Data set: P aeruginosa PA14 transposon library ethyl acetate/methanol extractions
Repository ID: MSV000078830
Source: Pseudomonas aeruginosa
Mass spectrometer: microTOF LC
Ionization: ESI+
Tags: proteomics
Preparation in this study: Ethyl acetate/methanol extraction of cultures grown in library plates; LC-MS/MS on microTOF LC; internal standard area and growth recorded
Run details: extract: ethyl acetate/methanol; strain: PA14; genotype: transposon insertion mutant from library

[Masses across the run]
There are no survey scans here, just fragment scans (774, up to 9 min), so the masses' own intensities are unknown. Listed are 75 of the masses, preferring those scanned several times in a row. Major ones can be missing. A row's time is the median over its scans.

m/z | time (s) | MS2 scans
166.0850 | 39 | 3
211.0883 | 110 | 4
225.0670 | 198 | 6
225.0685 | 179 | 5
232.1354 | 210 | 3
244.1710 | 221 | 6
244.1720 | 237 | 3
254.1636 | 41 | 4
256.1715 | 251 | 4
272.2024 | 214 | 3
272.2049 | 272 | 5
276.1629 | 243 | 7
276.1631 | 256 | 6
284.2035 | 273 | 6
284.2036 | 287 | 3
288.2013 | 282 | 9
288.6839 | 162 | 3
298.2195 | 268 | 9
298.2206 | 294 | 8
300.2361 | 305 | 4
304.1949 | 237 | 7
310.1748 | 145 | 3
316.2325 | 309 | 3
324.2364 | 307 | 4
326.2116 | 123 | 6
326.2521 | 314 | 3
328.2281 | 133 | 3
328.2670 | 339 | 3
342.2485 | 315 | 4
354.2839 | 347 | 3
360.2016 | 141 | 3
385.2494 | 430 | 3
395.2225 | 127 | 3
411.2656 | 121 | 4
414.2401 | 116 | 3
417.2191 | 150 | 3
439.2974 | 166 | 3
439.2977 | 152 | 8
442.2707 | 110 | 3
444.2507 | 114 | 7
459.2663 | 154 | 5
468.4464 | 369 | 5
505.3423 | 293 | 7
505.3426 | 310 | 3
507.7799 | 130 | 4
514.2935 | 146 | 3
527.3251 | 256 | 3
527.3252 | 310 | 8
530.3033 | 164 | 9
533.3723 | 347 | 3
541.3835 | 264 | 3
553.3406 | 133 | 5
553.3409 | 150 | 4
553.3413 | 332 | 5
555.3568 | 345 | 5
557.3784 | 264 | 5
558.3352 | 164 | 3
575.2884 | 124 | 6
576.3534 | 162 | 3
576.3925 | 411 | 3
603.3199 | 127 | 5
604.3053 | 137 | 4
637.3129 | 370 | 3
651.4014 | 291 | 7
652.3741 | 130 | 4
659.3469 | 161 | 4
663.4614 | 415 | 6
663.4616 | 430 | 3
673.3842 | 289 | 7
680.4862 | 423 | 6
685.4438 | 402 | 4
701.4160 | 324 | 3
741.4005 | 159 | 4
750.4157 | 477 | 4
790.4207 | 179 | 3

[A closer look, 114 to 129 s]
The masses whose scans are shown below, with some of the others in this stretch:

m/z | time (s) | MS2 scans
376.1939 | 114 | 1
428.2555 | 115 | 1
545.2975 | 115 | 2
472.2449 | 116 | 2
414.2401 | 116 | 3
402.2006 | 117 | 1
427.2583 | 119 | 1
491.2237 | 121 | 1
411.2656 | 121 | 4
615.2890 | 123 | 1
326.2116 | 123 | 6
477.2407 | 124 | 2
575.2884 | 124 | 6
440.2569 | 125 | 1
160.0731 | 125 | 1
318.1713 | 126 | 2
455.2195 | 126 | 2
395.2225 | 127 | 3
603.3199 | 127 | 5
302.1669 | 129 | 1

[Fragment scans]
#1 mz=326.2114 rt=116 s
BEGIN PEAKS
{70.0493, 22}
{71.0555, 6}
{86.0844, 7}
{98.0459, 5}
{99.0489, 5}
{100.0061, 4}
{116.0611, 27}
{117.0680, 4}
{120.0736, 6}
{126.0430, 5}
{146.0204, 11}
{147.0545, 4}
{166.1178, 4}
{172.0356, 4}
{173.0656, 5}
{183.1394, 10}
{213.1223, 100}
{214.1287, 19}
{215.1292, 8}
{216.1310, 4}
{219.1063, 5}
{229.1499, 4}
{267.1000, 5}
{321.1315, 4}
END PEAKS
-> Ion formula probably C16H28N3O4+. This scan alone may not settle the call. Estimated probability 0.55.
Structure candidates for C16H27N3O4 [M+H]+, most likely first:
Ile-Pro-Pro, CCC(C)C(N)C(=O)N1CCCC1C(=O)N1CCCC1C(=O)O (0.17)
Leu-Pro-Pro, CC(C)CC(N)C(=O)N1CCCC1C(=O)N1CCCC1C(=O)O (0.10)
not listed (0.73)
Fragment ions:
m/z 117.0680 C9H9+
m/z 146.0204 C3H4N3O4+ (loss of C13H24)
m/z 147.0545 C8H7N2O+
m/z 166.1178 C5H16N3O3+ (loss of C11H12O)
m/z 172.0356 C5H6N3O4+ (loss of C11H22)
m/z 183.1394 C11H19O2+ (loss of C5H9N3O2)
m/z 213.1223 C10H17N2O3+ (loss of C6H11NO)

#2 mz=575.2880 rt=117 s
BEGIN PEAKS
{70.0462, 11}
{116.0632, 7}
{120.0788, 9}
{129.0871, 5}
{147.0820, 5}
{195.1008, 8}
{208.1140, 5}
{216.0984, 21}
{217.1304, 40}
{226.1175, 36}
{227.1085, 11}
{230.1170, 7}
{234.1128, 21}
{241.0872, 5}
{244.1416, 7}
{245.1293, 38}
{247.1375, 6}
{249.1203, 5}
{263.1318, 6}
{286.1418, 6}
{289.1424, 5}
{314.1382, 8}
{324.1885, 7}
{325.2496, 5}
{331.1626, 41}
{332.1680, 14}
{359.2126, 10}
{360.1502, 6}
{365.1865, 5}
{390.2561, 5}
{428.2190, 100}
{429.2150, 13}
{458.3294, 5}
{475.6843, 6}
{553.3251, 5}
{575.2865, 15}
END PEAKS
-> [M+H]+ of C27H38N6O8; a weak lead is NC(=O)CCC(NC(=O)C1CCCN1C(=O)C1CCCN1C(=O)C(N)Cc1ccccc1)C(=O)NC(CO)C(=O)O or something close to it. This scan alone may not settle the call. Estimated probability 0.57.
Fragment ions:
m/z 147.0820 C10H11O+
m/z 208.1140 C15H14N+
m/z 216.0984 C8H14N3O4+
m/z 217.1304 C8H17N4O3+
m/z 226.1175 C10H16N3O3+
m/z 230.1170 C14H16NO2+
m/z 234.1128 C13H16NO3+
m/z 245.1293 C14H17N2O2+
m/z 247.1375 C9H19N4O4+
m/z 249.1203 C8H17N4O5+
m/z 360.1502 C13H22N5O7+
m/z 365.1865 C22H25N2O3+
m/z 428.2190 C23H30N3O5+ (loss of C4H9N3O3)
m/z 429.2150 C22H29N4O5+ (loss of C5H10N2O3)
m/z 575.2865 C27H39N6O8+ (precursor)

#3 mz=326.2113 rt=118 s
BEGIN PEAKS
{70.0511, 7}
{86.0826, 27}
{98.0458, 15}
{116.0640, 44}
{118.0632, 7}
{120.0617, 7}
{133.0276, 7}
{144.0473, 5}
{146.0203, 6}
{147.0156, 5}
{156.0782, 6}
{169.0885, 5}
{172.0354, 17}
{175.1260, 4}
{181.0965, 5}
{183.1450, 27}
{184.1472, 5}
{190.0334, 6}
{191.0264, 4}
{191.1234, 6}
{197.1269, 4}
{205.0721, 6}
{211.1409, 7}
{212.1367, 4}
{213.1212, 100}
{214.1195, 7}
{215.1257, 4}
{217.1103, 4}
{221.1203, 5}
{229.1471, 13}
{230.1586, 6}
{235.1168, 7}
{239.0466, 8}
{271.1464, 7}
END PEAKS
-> Likely formula C16H27N3O4 ([M+H]+, ion C16H28N3O4+). This scan alone may not settle the call. Estimated probability 0.73.
Structure candidates for C16H27N3O4 [M+H]+, most likely first:
Ile-Pro-Pro, CCC(C)C(N)C(=O)N1CCCC1C(=O)N1CCCC1C(=O)O (0.25)
Leu-Pro-Pro, CC(C)CC(N)C(=O)N1CCCC1C(=O)N1CCCC1C(=O)O (0.24)
not listed (0.51)
Fragment ions:
m/z 133.0276 C8H5O2+
m/z 146.0203 C3H4N3O4+ (loss of C13H24)
m/z 172.0354 C5H6N3O4+ (loss of C11H22)
m/z 181.0965 C9H13N2O2+ (loss of C7H15NO2)
m/z 197.1269 C10H17N2O2+ (loss of C6H11NO2)
m/z 213.1212 C10H17N2O3+ (loss of C6H11NO)
m/z 214.1195 C9H16N3O3+ (loss of C7H12O)

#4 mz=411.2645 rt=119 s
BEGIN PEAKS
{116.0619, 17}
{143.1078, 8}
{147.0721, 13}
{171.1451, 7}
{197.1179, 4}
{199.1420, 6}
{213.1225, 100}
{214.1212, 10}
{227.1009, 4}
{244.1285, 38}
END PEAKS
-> [M+H]+ of C20H34N4O5; a weak lead is CC(C)C(N)C(=O)NC(C(=O)N1CCCC1C(=O)N1CCCC1C(=O)O)C(C)C or something close to it. This scan alone may not settle the call. Estimated probability 0.59.
Fragment ions:
m/z 143.1078 C8H15O2+
m/z 197.1179 C11H17O3+
m/z 199.1420 C10H19N2O2+
m/z 213.1225 C10H17N2O3+ (loss of C10H18N2O2)
m/z 227.1009 C10H15N2O4+ (loss of C10H20N2O)
m/z 244.1285 C10H18N3O4+ (loss of C10H17NO)

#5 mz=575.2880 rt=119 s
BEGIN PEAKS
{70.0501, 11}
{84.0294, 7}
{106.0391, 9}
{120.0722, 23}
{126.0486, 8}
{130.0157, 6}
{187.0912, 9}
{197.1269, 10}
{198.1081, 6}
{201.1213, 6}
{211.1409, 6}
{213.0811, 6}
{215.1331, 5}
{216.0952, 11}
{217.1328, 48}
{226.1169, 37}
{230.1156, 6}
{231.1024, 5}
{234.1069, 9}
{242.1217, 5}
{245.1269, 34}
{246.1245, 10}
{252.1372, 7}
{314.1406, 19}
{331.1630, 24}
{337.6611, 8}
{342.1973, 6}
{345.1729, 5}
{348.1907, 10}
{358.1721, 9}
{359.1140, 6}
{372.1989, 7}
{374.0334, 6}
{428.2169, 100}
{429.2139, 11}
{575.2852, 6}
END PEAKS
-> Ion formula probably C27H39N6O8+. This scan alone may not settle the call. Estimated probability 0.66.
Structure candidates for C27H38N6O8 [M+H]+, most likely first:
NC(=O)CCC(NC(=O)C1CCCN1C(=O)C1CCCN1C(=O)C(N)Cc1ccccc1)C(=O)NC(CO)C(=O)O (0.25)
not listed (0.75)
Fragment ions:
m/z 106.0391 C5H4N3+
m/z 198.1081 C5H16N3O5+
m/z 211.1409 C6H19N4O4+
m/z 213.0811 C4H13N4O6+
m/z 217.1328 C13H17N2O+
m/z 234.1069 C8H16N3O5+
m/z 242.1217 C8H20NO7+
m/z 246.1245 C13H16N3O2+
m/z 342.1973 C11H28N5O7+
m/z 575.2852 C27H39N6O8+ (precursor)

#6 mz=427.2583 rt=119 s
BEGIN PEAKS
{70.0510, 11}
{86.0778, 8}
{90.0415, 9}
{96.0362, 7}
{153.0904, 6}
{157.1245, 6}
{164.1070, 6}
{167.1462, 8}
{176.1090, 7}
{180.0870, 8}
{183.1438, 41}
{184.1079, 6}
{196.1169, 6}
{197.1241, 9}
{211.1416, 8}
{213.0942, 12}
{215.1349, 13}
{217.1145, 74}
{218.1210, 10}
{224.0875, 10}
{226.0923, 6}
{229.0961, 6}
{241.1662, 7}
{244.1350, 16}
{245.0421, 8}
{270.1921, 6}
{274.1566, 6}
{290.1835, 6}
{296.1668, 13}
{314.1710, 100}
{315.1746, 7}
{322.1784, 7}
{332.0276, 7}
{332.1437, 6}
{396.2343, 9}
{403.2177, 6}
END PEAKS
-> Likely formula C20H34N4O6 ([M+H]+, ion C20H35N4O6+). This scan alone may not settle the call. Estimated probability 0.82.
Structure candidates for C20H34N4O6 [M+H]+, most likely first:
CCC(C)C(N)C(=O)N1CCCC1C(=O)N1CCCC1C(=O)NC(C(=O)O)C(C)O (in silico) (0.10)
CC(C)CC(N)C(=O)N1CCCC1C(=O)N1CCCC1C(=O)NC(C(=O)O)C(C)O (in silico) (0.05)
not listed (0.85)
Fragment ions:
m/z 153.0904 C9H13O2+
m/z 164.1070 C10H14NO+
m/z 176.1090 C11H14NO+
m/z 180.0870 C6H14NO5+
m/z 184.1079 C8H14N3O2+
m/z 196.1169 C7H18NO5+
m/z 197.1241 C5H17N4O4+
m/z 224.0875 C6H14N3O6+
m/z 229.0961 C13H13N2O2+
m/z 241.1662 C11H21N4O2+ (loss of C9H14O4)
m/z 296.1668 C19H22NO2+
m/z 314.1710 C14H24N3O5+ (loss of C6H11NO)

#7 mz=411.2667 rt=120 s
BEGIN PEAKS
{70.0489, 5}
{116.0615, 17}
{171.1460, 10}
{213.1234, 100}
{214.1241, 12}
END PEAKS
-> [M+H]+ of C20H34N4O5; probably CC(C)C(N)C(=O)NC(C(=O)N1CCCC1C(=O)N1CCCC1C(=O)O)C(C)C or a near isomer. Estimated probability 0.76. Likely class: Polypeptides.
Fragment ions:
m/z 213.1234 C10H17N2O3+ (loss of C10H18N2O2)

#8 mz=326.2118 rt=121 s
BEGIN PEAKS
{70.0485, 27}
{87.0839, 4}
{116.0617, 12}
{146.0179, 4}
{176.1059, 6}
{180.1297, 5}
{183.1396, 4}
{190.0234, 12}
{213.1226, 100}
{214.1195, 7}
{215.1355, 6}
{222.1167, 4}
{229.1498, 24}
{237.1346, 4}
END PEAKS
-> Ion formula probably C16H28N3O4+. This scan alone may not settle the call. Estimated probability 0.74.
Structure candidates for C16H27N3O4 [M+H]+, most likely first:
Ile-Pro-Pro, CCC(C)C(N)C(=O)N1CCCC1C(=O)N1CCCC1C(=O)O (0.19)
Leu-Pro-Pro, CC(C)CC(N)C(=O)N1CCCC1C(=O)N1CCCC1C(=O)O (0.18)
Pro-Ile-Pro, CCC(C)C(NC(=O)C1CCCN1)C(=O)N1CCCC1C(=O)O (0.03)
not listed (0.60)
Fragment ions:
m/z 146.0179 C3H4N3O4+ (loss of C13H24)
m/z 176.1059 C11H14NO+ (loss of C5H14N2O3)
m/z 183.1396 C11H19O2+ (loss of C5H9N3O2)
m/z 213.1226 C10H17N2O3+ (loss of C6H11NO)
m/z 214.1195 C9H16N3O3+ (loss of C7H12O)

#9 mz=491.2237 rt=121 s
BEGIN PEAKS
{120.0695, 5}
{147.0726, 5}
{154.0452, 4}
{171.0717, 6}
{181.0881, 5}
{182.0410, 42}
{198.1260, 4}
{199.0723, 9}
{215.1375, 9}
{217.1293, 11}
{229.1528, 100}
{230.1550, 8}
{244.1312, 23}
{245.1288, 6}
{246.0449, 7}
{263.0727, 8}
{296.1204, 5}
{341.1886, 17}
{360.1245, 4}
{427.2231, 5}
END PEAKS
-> Ion formula probably C20H35N4O8S+. Estimated probability 0.64.
Fragment ions:
m/z 181.0881 C7H17O3S+
m/z 182.0410 C3H8N3O6+
m/z 215.1375 C10H19N2O3+
m/z 217.1293 C8H17N4O3+
m/z 229.1528 C11H21N2O3+
m/z 245.1288 C14H17N2O2+
m/z 246.0449 C9H12NO5S+
m/z 296.1204 C17H18N3S+

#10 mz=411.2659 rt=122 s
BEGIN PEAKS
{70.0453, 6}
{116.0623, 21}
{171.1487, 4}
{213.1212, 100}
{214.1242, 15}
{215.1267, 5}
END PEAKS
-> Likely formula C20H34N4O5 ([M+H]+, ion C20H35N4O5+). This scan alone may not settle the call. Estimated probability 0.76.
Structure candidates for C20H34N4O5 [M+H]+, most likely first:
CC(C)C(N)C(=O)NC(C(=O)N1CCCC1C(=O)N1CCCC1C(=O)O)C(C)C (0.49)
not listed (0.51)
Fragment ions:
m/z 171.1487 C9H19N2O+

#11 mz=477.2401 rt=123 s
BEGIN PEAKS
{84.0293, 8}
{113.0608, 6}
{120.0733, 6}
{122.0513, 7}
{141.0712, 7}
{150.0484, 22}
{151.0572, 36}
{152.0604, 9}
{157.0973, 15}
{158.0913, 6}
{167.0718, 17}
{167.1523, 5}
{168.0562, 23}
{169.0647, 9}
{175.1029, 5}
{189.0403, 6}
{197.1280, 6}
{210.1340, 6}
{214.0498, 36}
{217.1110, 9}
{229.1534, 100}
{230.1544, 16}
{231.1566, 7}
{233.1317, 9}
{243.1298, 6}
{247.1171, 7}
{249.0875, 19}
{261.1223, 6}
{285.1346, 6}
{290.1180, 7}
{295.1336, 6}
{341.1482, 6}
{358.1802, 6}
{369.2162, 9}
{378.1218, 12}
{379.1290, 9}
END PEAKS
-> Likely formula C20H36N4O7S ([M+H]+, ion C20H37N4O7S+). This scan alone may not settle the call. Estimated probability 0.85.
Structure candidates for C20H36N4O7S [M+H]+, most likely first:
CCC(C)C(NC(=O)C1CCCN1C(=O)C(CCS(C)=O)NC(=O)C(N)C(C)O)C(=O)O (in silico) (0.07)
CC(C)CC(NC(=O)C1CCCN1C(=O)C(CCS(C)=O)NC(=O)C(N)C(C)O)C(=O)O (in silico) (0.03)
not listed (0.90)
Fragment ions:
m/z 113.0608 C6H9O2+
m/z 141.0712 C11H9+
m/z 151.0572 C9H11S+
m/z 157.0973 C7H13N2O2+
m/z 158.0913 C6H12N3O2+
m/z 167.1523 C10H19N2+
m/z 168.0562 C10H6N3+
m/z 197.1280 C10H17N2O2+
m/z 210.1340 C8H20NO5+
m/z 217.1110 C8H17N4OS+
m/z 229.1534 C11H21N2O3+
m/z 290.1180 C11H20N3O4S+ (loss of C9H17NO3)
m/z 379.1290 C13H23N4O7S+ (loss of C7H14)

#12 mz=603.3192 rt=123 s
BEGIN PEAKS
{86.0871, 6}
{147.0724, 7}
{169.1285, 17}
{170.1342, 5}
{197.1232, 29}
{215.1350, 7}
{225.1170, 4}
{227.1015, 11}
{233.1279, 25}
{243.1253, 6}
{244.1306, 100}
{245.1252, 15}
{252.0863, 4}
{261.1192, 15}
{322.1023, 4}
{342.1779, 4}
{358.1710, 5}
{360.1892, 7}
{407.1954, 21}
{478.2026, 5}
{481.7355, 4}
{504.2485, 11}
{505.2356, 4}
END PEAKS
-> Ion formula probably C29H43N6O8+. Estimated probability 0.58.
Structure candidates for C29H42N6O8 [M+H]+, most likely first:
CC(C)C(N)C(=O)N1CCCC1C(=O)NC(Cc1ccc(O)cc1)C(=O)N1CCCC1C(=O)NC(CCC(N)=O)C(=O)O (0.39)
not listed (0.61)
Fragment ions:
m/z 197.1232 C5H17N4O4+
m/z 225.1170 C6H17N4O5+
m/z 233.1279 C13H17N2O2+
m/z 245.1252 C9H17N4O4+
m/z 261.1192 C9H17N4O5+
m/z 358.1710 C14H24N5O6+
m/z 478.2026 C26H28N3O6+
m/z 504.2485 C24H34N5O7+ (loss of C5H9NO)
m/z 505.2356 C23H33N6O7+ (loss of C6H10O)

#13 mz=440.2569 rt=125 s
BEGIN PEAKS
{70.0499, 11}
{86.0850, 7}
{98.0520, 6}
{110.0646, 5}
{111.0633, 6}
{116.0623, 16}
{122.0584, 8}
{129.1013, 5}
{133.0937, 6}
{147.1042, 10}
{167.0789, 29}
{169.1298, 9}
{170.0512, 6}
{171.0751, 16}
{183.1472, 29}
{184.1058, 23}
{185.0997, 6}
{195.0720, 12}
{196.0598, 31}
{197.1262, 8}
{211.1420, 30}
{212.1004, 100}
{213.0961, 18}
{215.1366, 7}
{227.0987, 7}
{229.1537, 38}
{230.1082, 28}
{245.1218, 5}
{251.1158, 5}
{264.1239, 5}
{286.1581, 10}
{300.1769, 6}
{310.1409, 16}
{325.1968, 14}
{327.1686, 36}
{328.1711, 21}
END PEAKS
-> Ion formula probably C25H34N3O4+. Possibly formed in the source. Estimated probability 0.64.
Fragment ions:
m/z 122.0584 C7H8NO+
m/z 129.1013 C6H13N2O+
m/z 171.0751 C7H11N2O3+
m/z 183.1472 C10H19N2O+
m/z 184.1058 C8H14N3O2+
m/z 196.0598 C9H10NO4+
m/z 197.1262 C10H17N2O2+
m/z 211.1420 C11H19N2O2+
m/z 212.1004 C9H14N3O3+
m/z 215.1366 C10H19N2O3+
m/z 229.1537 C11H21N2O3+
m/z 251.1158 C16H15N2O+ (loss of C9H19NO3)
m/z 264.1239 C14H18NO4+ (loss of C11H16N2)
m/z 286.1581 C16H20N3O2+ (loss of C9H14O2)
m/z 300.1769 C22H22N+
m/z 310.1409 C19H20NO3+ (loss of C6H14N2O)
m/z 327.1686 C19H23N2O3+ (loss of C6H11NO)
m/z 328.1711 C23H22NO+

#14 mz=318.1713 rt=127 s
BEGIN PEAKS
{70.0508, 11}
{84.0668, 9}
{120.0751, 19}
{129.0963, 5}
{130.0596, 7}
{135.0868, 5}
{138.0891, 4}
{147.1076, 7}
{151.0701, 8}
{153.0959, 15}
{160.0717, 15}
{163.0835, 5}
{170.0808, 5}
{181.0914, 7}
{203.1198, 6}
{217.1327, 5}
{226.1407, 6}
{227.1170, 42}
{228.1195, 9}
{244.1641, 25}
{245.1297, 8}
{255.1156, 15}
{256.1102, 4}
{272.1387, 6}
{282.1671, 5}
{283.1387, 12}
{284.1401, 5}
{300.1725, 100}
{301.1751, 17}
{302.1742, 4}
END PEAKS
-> Ion formula probably C18H24NO4+. This scan alone may not settle the call. Some main peaks are unassigned, so the spectrum may be mixed.

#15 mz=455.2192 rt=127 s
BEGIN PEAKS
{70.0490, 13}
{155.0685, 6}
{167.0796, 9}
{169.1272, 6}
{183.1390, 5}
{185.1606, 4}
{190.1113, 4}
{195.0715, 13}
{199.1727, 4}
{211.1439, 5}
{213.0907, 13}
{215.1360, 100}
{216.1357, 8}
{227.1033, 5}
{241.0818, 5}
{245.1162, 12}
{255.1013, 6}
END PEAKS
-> Ion formula probably C20H31N4O8+. This scan alone may not settle the call. Some main peaks are unassigned, so the spectrum may be mixed.

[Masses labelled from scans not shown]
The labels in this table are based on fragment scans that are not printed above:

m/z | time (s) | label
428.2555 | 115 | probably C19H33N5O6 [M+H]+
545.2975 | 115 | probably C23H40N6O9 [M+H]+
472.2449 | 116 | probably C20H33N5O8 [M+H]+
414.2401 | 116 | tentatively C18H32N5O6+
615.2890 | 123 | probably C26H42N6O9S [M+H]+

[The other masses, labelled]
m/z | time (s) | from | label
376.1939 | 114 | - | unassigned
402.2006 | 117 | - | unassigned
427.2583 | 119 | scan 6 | probably C20H34N4O6 [M+H]+
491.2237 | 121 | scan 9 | tentatively C20H35N4O8S+
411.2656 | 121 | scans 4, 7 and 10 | likely CC(C)C(N)C(=O)NC(C(=O)N1CCCC1C(=O)N1CCCC1C(=O)O)C(C)C or an isomer, C20H34N4O5 [M+H]+
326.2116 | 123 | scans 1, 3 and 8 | probably C16H27N3O4 [M+H]+
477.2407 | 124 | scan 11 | probably C20H36N4O7S [M+H]+
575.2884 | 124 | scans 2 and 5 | tentatively NC(=O)CCC(NC(=O)C1CCCN1C(=O)C1CCCN1C(=O)C(N)Cc1ccccc1)C(=O)NC(CO)C(=O)O or an isomer, C27H38N6O8 [M+H]+
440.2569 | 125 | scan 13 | tentatively C25H34N3O4+
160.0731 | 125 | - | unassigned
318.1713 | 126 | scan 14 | tentatively C18H24NO4+ (the spectrum may be mixed)
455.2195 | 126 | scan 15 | tentatively C20H31N4O8+ (the spectrum may be mixed)
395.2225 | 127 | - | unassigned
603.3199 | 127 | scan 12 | tentatively C29H43N6O8+
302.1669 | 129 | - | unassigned